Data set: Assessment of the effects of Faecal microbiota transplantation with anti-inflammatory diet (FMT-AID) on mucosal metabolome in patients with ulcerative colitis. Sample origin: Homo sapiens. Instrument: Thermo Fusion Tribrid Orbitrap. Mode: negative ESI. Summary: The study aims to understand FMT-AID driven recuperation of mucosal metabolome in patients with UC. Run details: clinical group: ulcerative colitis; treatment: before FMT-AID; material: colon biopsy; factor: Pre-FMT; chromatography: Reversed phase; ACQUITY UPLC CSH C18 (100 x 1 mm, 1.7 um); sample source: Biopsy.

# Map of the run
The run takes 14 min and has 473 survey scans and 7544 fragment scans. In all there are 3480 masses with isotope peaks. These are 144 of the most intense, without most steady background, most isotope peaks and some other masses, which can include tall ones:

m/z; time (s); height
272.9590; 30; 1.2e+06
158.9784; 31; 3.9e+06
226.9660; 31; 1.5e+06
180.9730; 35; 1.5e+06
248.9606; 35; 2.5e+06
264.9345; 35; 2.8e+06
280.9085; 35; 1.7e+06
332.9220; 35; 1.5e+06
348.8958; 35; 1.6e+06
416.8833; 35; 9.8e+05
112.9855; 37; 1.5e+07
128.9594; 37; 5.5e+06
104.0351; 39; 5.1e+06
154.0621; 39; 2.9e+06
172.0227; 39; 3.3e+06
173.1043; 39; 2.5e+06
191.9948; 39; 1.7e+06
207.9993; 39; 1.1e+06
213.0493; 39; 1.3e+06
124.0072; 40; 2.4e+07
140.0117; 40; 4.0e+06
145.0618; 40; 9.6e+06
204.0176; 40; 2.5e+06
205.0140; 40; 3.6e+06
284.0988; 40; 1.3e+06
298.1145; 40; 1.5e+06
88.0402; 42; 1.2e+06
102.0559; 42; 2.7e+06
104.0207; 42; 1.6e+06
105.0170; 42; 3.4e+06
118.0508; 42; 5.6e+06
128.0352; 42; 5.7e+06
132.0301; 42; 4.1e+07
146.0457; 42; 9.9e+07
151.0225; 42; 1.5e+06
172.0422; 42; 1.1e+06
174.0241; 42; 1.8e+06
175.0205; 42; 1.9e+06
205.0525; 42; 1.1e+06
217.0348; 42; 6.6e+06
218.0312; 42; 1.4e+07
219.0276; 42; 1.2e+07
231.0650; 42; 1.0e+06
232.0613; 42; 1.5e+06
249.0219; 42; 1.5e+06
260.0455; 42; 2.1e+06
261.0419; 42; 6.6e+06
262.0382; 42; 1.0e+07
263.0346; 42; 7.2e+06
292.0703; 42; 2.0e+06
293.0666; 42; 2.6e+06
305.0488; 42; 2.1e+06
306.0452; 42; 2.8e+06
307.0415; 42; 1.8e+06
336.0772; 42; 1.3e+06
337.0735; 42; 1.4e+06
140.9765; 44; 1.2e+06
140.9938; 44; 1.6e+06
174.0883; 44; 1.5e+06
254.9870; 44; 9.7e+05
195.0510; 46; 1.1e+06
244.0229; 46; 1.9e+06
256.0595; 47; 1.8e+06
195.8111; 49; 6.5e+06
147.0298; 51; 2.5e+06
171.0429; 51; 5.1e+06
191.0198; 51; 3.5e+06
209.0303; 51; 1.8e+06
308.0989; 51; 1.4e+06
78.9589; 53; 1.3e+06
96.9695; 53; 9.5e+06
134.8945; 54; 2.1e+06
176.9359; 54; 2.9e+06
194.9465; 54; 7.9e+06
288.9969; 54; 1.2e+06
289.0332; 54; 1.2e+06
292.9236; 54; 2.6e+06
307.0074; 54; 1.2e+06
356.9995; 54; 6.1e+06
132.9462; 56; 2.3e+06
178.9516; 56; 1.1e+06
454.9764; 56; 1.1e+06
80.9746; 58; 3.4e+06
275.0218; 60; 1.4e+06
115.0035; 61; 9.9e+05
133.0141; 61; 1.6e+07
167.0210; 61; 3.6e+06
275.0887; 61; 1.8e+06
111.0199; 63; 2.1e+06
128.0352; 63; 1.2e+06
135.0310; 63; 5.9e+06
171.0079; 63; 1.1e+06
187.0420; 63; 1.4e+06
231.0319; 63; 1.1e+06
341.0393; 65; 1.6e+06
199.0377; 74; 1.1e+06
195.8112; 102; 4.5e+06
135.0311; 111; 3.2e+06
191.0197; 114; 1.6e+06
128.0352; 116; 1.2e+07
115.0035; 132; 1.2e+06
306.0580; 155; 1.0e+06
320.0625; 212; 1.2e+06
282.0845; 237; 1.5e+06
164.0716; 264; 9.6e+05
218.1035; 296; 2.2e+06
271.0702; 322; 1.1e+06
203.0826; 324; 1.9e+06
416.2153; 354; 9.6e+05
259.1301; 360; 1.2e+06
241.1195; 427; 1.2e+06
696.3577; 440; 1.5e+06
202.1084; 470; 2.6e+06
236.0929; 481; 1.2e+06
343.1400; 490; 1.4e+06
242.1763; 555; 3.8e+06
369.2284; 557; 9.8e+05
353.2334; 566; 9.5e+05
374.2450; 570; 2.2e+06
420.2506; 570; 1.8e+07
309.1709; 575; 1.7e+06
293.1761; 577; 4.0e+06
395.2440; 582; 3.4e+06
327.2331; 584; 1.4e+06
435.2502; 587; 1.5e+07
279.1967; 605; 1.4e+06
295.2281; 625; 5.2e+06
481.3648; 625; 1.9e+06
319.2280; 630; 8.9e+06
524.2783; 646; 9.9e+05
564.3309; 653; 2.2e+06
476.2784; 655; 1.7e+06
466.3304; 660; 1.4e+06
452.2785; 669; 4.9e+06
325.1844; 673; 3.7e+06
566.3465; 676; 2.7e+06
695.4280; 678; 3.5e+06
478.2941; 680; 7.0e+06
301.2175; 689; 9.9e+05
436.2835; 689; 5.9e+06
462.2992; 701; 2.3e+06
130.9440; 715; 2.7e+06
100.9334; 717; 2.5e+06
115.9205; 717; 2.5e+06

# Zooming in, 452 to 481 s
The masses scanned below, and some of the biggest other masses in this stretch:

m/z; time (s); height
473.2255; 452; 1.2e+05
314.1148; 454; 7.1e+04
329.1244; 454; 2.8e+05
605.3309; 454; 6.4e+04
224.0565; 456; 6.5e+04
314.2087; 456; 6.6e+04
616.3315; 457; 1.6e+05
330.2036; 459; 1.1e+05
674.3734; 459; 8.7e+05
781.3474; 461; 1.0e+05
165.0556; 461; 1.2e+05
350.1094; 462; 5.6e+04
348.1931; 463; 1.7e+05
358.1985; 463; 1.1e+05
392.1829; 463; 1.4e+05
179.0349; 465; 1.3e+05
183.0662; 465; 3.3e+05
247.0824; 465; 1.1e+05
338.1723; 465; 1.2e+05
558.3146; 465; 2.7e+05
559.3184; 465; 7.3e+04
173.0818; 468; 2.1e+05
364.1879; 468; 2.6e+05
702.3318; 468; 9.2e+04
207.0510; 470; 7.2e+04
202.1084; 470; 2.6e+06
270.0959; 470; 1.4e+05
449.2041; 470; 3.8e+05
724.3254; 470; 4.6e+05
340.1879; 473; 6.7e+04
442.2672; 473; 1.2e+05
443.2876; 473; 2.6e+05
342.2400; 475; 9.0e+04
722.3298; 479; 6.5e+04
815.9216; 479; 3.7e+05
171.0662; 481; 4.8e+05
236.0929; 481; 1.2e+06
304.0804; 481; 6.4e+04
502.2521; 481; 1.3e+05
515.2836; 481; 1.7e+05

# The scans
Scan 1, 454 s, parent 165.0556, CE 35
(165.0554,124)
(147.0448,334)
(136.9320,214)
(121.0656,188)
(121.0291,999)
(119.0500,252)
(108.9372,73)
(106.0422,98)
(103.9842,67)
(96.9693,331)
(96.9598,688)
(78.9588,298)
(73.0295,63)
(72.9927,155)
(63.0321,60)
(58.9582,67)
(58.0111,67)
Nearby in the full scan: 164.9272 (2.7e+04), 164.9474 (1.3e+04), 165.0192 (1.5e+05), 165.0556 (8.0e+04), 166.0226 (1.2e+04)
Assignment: Ion formula C9H9O3-; adduct and structure open. Confidence 1.00.
Annotated peaks: m/z 165.0554 C9H9O3- precursor | m/z 147.0448 C9H7O2- loss of H2O | m/z 121.0656 C8H9O- loss of CO2 | m/z 121.0291 C7H5O2- loss of C2H4O | m/z 119.0500 C8H7O- loss of CH2O2 | m/z 73.0295 C3H5O2- loss of C6H4O | m/z 72.9927 C2HO3- loss of C7H8

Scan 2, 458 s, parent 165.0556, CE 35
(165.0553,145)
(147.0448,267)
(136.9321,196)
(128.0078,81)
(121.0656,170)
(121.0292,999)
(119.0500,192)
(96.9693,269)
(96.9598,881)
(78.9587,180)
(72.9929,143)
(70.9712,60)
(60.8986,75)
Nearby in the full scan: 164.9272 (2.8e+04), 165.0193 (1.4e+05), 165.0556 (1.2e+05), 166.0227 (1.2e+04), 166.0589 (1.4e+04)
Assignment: Ion formula C9H9O3-; adduct and structure open. Confidence 1.00.
Annotated peaks: m/z 165.0553 C9H9O3- precursor | m/z 147.0448 C9H7O2- loss of H2O | m/z 121.0656 C8H9O- loss of CO2 | m/z 121.0292 C7H5O2- loss of C2H4O | m/z 119.0500 C8H7O- loss of CH2O2 | m/z 72.9929 C2HO3- loss of C7H8

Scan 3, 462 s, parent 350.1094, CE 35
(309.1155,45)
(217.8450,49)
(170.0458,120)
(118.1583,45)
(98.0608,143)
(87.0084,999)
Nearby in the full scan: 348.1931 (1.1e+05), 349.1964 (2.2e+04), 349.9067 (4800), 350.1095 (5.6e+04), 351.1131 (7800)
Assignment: Likely formula C13H21NO10 ([M-H]-, ion C13H20NO10-). Confidence 0.95. Likely class: Organooxygen compounds.
Structure candidates for C13H21NO10 [M-H]-, most likely first: 0.47 N-Acetyl-9-O-acetylneuraminic acid, CC(=O)NC1C(O)CC(O)(C(=O)O)OC1C(O)C(O)COC(C)=O | 0.10 7-O-Acetyl-N-acetylneuraminic acid, CC(=O)NC1C(O)CC(O)(C(=O)O)OC1C(OC(C)=O)C(O)CO | 0.05 CC(=O)NC(C(O)CC(=O)C(=O)O)C(O)C(O)C(O)COC(C)=O | 0.04 CC(=O)NC1C(O)CC(O)(C(=O)O)OC1C(O)C(CO)OC(C)=O | 0.03 CC(=O)NC1C(OC(C)=O)CC(O)(C(=O)O)OC1C(O)C(O)CO | 0.31 not listed
Annotated peaks: m/z 170.0458 C7H8NO4- | m/z 98.0608 C5H8NO- | m/z 87.0084 C3H3O3-

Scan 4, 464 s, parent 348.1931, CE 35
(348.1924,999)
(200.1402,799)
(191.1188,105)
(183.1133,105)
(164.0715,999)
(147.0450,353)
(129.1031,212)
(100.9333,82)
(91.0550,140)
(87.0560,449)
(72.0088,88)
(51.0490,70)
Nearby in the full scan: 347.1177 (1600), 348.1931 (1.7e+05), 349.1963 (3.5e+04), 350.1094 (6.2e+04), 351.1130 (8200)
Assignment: Ion formula C18H26N3O4-; adduct and structure open. Confidence 1.00.
Annotated peaks: m/z 348.1924 C18H26N3O4- precursor | m/z 200.1402 C9H18N3O2- | m/z 191.1188 C11H15N2O- | m/z 183.1133 C9H15N2O2- | m/z 164.0715 C9H10NO2- | m/z 147.0450 C9H7O2- | m/z 129.1031 C6H13N2O- | m/z 91.0550 C7H7- | m/z 87.0560 C3H7N2O- | m/z 72.0088 C2H2NO2-

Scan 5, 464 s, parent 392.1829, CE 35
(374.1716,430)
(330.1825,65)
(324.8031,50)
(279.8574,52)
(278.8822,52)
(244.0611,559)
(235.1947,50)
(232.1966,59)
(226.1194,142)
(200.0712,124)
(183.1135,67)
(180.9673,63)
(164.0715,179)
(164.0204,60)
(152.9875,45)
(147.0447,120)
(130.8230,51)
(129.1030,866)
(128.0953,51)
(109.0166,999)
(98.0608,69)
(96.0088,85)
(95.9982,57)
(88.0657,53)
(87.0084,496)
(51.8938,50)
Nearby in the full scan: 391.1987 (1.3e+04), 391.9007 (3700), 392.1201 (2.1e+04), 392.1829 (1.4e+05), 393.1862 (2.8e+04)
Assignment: [M-H]- of C19H27N3O6; a weak lead is Asp-Leu-Phe, CC(C)CC(NC(=O)C(N)CC(=O)O)C(=O)NC(Cc1ccccc1)C(=O)O or something close to it. Confidence 0.52.
Annotated peaks: m/z 374.1716 C19H24N3O5- loss of H2O | m/z 330.1825 C18H24N3O3- loss of CH2O3 | m/z 244.0611 C13H10NO4- | m/z 226.1194 C10H16N3O3- | m/z 200.0712 C12H10NO2- | m/z 183.1135 C9H15N2O2- | m/z 164.0715 C9H10NO2- | m/z 164.0204 C4H6NO6- | m/z 147.0447 C9H7O2- | m/z 129.1030 C6H13N2O- | m/z 109.0166 C5H3NO2-• | m/z 98.0608 C5H8NO- | m/z 96.0088 C4H2NO2- | m/z 87.0084 C3H3O3-

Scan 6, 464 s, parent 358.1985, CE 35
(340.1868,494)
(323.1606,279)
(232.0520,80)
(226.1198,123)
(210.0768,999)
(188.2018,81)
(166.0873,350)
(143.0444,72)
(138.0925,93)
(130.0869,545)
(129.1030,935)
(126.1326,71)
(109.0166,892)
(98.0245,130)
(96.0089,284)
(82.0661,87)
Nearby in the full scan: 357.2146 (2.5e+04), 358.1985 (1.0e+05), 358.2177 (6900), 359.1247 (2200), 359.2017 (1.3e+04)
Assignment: Likely formula C16H29N3O6 ([M-H]-, ion C16H28N3O6-). Confidence 0.98.
Annotated peaks: m/z 340.1868 C16H26N3O5- loss of H2O | m/z 323.1606 C16H23N2O5- loss of H2O + NH3 | m/z 226.1198 C10H16N3O3- | m/z 210.0768 C10H12NO4- | m/z 166.0873 C9H12NO2- | m/z 138.0925 C8H12NO- | m/z 130.0869 C6H12NO2- | m/z 129.1030 C6H13N2O- | m/z 109.0166 C5H3NO2-• | m/z 98.0245 C4H4NO2- | m/z 96.0089 C4H2NO2- | m/z 82.0661 C5H8N-

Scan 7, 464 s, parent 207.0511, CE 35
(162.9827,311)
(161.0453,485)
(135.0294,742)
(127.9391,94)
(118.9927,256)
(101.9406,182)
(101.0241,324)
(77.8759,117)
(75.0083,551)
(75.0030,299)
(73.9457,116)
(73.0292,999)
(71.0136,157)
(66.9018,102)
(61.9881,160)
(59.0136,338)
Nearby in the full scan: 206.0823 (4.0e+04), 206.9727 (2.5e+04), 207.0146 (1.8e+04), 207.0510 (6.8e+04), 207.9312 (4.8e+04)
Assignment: Ion formula C7H11O7-; adduct and structure open. Confidence 1.00.
Annotated peaks: m/z 161.0453 C6H9O5- loss of CH2O2 | m/z 135.0294 C4H7O5- loss of C3H4O2 | m/z 101.0241 C4H5O3- | m/z 75.0083 C2H3O3- | m/z 73.0292 C3H5O2- | m/z 71.0136 C3H3O2- | m/z 59.0136 C2H3O2-

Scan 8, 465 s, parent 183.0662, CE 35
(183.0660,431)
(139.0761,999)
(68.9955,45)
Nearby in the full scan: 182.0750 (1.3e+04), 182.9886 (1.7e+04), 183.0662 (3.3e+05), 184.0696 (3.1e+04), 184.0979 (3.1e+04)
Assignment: Likely formula C9H12O4 ([M-H]-, ion C9H11O4-). Confidence 0.99.
Structure candidates for C9H12O4 [M-H]-, most likely first: 0.21 bicyclo[2.2.1]heptane-2,3-dicarboxylic acid, O=C(O)C1C2CCC(C2)C1C(=O)O | 0.03 1-methylcyclohex-4-ene-1,2-dicarboxylic acid, CC1(C(=O)O)CC=CCC1C(=O)O | 0.76 not listed
Annotated peaks: m/z 183.0660 C9H11O4- precursor | m/z 139.0761 C8H11O2- loss of CO2

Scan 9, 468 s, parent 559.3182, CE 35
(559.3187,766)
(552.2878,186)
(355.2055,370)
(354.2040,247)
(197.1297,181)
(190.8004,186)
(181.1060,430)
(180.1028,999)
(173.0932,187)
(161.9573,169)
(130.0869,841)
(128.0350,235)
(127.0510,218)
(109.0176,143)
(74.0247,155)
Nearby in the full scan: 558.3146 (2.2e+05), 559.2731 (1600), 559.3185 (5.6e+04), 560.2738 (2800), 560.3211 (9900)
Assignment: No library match. No confident formula.

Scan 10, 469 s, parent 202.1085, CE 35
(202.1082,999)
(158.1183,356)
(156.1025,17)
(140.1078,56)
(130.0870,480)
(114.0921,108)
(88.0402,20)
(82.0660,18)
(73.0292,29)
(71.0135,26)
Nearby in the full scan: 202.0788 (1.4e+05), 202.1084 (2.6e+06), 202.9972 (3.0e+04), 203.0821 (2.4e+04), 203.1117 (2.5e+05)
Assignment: Ion formula C9H16NO4-; adduct and structure open. Confidence 1.00. Likely class: Carboxylic acids and derivatives.
Annotated peaks: m/z 202.1082 C9H16NO4- precursor | m/z 158.1183 C8H16NO2- loss of CO2 | m/z 140.1078 C8H14NO- loss of CH2O3 | m/z 130.0870 C6H12NO2- loss of C3H4O2 | m/z 114.0921 C6H12NO- loss of C3H4O3 | m/z 88.0402 C3H6NO2- | m/z 73.0292 C3H5O2- | m/z 71.0135 C3H3O2-

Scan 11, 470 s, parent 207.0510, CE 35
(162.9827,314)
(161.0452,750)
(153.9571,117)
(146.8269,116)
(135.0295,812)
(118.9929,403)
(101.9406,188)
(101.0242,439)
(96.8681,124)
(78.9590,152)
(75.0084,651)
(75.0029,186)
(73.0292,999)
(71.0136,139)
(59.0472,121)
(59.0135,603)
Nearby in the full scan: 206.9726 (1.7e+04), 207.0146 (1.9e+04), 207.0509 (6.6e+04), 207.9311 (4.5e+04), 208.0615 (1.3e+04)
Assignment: Ion formula C7H11O7-; adduct and structure open. Confidence 1.00.
Annotated peaks: m/z 161.0452 C6H9O5- loss of CH2O2 | m/z 135.0295 C4H7O5- loss of C3H4O2 | m/z 101.0242 C4H5O3- | m/z 75.0084 C2H3O3- | m/z 73.0292 C3H5O2- | m/z 71.0136 C3H3O2- | m/z 59.0135 C2H3O2-

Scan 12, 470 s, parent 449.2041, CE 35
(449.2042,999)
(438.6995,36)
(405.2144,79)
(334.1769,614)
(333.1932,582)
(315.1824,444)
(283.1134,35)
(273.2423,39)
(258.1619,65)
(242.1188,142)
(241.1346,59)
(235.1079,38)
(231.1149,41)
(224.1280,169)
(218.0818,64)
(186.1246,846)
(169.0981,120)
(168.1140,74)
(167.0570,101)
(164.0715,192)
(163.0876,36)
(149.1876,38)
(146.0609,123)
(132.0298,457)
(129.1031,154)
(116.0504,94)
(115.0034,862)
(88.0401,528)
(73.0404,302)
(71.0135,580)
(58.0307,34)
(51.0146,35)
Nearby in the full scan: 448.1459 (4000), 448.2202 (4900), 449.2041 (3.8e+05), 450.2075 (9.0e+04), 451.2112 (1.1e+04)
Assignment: Likely formula C21H30N4O7 ([M-H]-, ion C21H29N4O7-). Confidence 1.00.
Annotated peaks: m/z 449.2042 C21H29N4O7- precursor | m/z 405.2144 C20H29N4O5- loss of CO2 | m/z 334.1769 C17H24N3O4- | m/z 333.1932 C17H25N4O3- | m/z 315.1824 C17H23N4O2- | m/z 242.1188 C15H16NO2- | m/z 241.1346 C15H17N2O- | m/z 235.1079 C12H15N2O3- | m/z 224.1280 C12H18NO3- | m/z 218.0818 C12H12NO3- | m/z 186.1246 C8H16N3O2- | m/z 169.0981 C8H13N2O2- | m/z 168.1140 C8H14N3O- | m/z 167.0570 C6H7N4O2- | m/z 164.0715 C9H10NO2- | m/z 163.0876 C9H11N2O- | m/z 146.0609 C9H8NO- | m/z 132.0298 C4H6NO4- | m/z 129.1031 C6H13N2O- | m/z 116.0504 C8H6N- | m/z 115.0034 C4H3O4- | m/z 88.0401 C3H6NO2- | m/z 73.0404 C2H5N2O- | m/z 71.0135 C3H3O2-

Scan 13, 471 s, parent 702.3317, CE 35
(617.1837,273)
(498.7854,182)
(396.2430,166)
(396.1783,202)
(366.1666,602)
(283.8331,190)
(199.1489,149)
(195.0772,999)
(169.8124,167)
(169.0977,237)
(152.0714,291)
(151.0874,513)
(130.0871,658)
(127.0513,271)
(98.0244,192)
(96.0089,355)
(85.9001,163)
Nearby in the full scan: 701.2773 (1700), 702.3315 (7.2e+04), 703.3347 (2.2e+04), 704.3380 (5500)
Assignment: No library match. No confident formula.

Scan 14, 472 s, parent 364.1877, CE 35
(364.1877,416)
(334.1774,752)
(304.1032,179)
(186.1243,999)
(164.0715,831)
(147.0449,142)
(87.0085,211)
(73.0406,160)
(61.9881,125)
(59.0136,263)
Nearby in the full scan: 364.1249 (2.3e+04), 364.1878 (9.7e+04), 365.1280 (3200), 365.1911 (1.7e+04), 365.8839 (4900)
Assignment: Ion formula C18H26N3O5-; adduct and structure open. Confidence 1.00. Likely class: Polypeptides.
Annotated peaks: m/z 364.1877 C18H26N3O5- precursor | m/z 334.1774 C17H24N3O4- loss of CH2O | m/z 186.1243 C8H16N3O2- | m/z 164.0715 C9H10NO2- | m/z 147.0449 C9H7O2- | m/z 87.0085 C3H3O3- | m/z 73.0406 C2H5N2O- | m/z 59.0136 C2H3O2-

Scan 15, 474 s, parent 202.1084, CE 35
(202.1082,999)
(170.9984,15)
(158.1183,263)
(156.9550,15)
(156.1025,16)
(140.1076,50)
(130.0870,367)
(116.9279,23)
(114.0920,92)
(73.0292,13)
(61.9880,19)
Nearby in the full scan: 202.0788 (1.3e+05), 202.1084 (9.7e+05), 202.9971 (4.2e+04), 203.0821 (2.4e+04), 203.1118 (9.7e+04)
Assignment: Ion formula C9H16NO4-; adduct and structure open. Confidence 1.00. Likely class: Carboxylic acids and derivatives.
Annotated peaks: m/z 202.1082 C9H16NO4- precursor | m/z 158.1183 C8H16NO2- loss of CO2 | m/z 156.1025 C8H14NO2- loss of CH2O2 | m/z 140.1076 C8H14NO- loss of CH2O3 | m/z 130.0870 C6H12NO2- loss of C3H4O2 | m/z 114.0920 C6H12NO- loss of C3H4O3

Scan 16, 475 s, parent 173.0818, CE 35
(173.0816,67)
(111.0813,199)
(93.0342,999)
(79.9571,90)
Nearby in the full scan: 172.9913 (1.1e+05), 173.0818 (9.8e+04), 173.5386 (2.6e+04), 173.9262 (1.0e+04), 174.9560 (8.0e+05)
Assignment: Likely formula C8H14O4 ([M-H]-, ion C8H13O4-). Confidence 0.94. Likely class: Fatty Acyls.
Annotated peaks: m/z 173.0816 C8H13O4- precursor | m/z 111.0813 C7H11O- loss of CH2O3 | m/z 93.0342 C6H5O-

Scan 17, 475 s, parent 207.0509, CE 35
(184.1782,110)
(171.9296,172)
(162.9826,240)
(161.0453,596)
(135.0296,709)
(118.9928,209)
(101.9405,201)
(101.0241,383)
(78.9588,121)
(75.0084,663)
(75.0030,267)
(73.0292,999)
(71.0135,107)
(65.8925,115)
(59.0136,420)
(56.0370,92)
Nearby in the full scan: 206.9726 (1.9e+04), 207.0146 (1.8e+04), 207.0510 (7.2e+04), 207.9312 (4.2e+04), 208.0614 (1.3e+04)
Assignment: Ion formula C7H11O7-; adduct and structure open. Confidence 1.00.
Annotated peaks: m/z 161.0453 C6H9O5- loss of CH2O2 | m/z 135.0296 C4H7O5- loss of C3H4O2 | m/z 101.0241 C4H5O3- | m/z 75.0084 C2H3O3- | m/z 73.0292 C3H5O2- | m/z 71.0135 C3H3O2- | m/z 59.0136 C2H3O2-

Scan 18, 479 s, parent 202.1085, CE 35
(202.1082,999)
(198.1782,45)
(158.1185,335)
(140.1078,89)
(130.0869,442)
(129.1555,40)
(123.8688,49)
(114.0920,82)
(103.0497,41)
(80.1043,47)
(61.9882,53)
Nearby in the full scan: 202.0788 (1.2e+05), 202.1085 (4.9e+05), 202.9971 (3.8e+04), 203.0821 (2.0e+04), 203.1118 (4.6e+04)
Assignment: Ion formula C9H16NO4-; adduct and structure open. Confidence 1.00.
Annotated peaks: m/z 202.1082 C9H16NO4- precursor | m/z 158.1185 C8H16NO2- loss of CO2 | m/z 140.1078 C8H14NO- loss of CH2O3 | m/z 130.0869 C6H12NO2- loss of C3H4O2 | m/z 114.0920 C6H12NO- loss of C3H4O3

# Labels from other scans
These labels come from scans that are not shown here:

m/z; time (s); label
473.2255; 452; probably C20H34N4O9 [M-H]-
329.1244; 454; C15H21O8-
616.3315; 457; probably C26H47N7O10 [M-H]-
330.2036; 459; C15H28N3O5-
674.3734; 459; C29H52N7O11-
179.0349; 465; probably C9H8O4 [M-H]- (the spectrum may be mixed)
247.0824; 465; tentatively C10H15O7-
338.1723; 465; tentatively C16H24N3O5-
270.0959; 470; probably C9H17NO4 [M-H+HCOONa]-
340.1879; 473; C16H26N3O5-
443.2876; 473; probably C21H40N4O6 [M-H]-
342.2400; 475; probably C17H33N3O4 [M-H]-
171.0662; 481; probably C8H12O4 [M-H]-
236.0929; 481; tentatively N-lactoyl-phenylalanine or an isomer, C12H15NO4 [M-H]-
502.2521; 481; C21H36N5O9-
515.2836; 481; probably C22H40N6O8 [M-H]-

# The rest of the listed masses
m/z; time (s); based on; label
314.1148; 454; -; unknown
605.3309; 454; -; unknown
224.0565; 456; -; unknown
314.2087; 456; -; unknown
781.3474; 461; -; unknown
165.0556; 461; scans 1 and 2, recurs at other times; C9H9O3- (perhaps background, or a peak's tail)
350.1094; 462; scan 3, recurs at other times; probably C13H21NO10 [M-H]- (perhaps background, or a peak's tail)
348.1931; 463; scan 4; C18H26N3O4-
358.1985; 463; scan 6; probably C16H29N3O6 [M-H]-
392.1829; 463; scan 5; tentatively Asp-Leu-Phe or an isomer, C19H27N3O6 [M-H]-
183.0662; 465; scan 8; probably C9H12O4 [M-H]-
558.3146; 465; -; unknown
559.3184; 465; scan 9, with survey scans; probably an isotope peak of 558.3146
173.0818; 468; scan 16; probably C8H14O4 [M-H]-
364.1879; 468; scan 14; C18H26N3O5-
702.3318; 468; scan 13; unknown
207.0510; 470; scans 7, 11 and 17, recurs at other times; C7H11O7- (perhaps background, or a peak's tail)
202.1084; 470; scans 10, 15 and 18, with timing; probably [M-H]- of the molecule that gives 270.0959 (C9H17NO4)
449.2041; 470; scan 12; probably C21H30N4O7 [M-H]-
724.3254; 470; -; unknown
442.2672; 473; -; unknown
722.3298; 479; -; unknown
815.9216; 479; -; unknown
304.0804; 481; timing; probably [M-H+HCOONa]- of the molecule that gives 236.0929 (tentatively N-lactoyl-phenylalanine or an isomer)

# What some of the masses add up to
- At 470 s, 2 masses probably come from one molecule, C9H17NO4: 270.0959 [M-H+HCOONa]- and 202.1084 [M-H]-.
- At 481 s, 2 masses probably come from one molecule, tentatively N-lactoyl-phenylalanine or an isomer (C12H15NO4): 236.0929 [M-H]- and 304.0804 [M-H+HCOONa]-.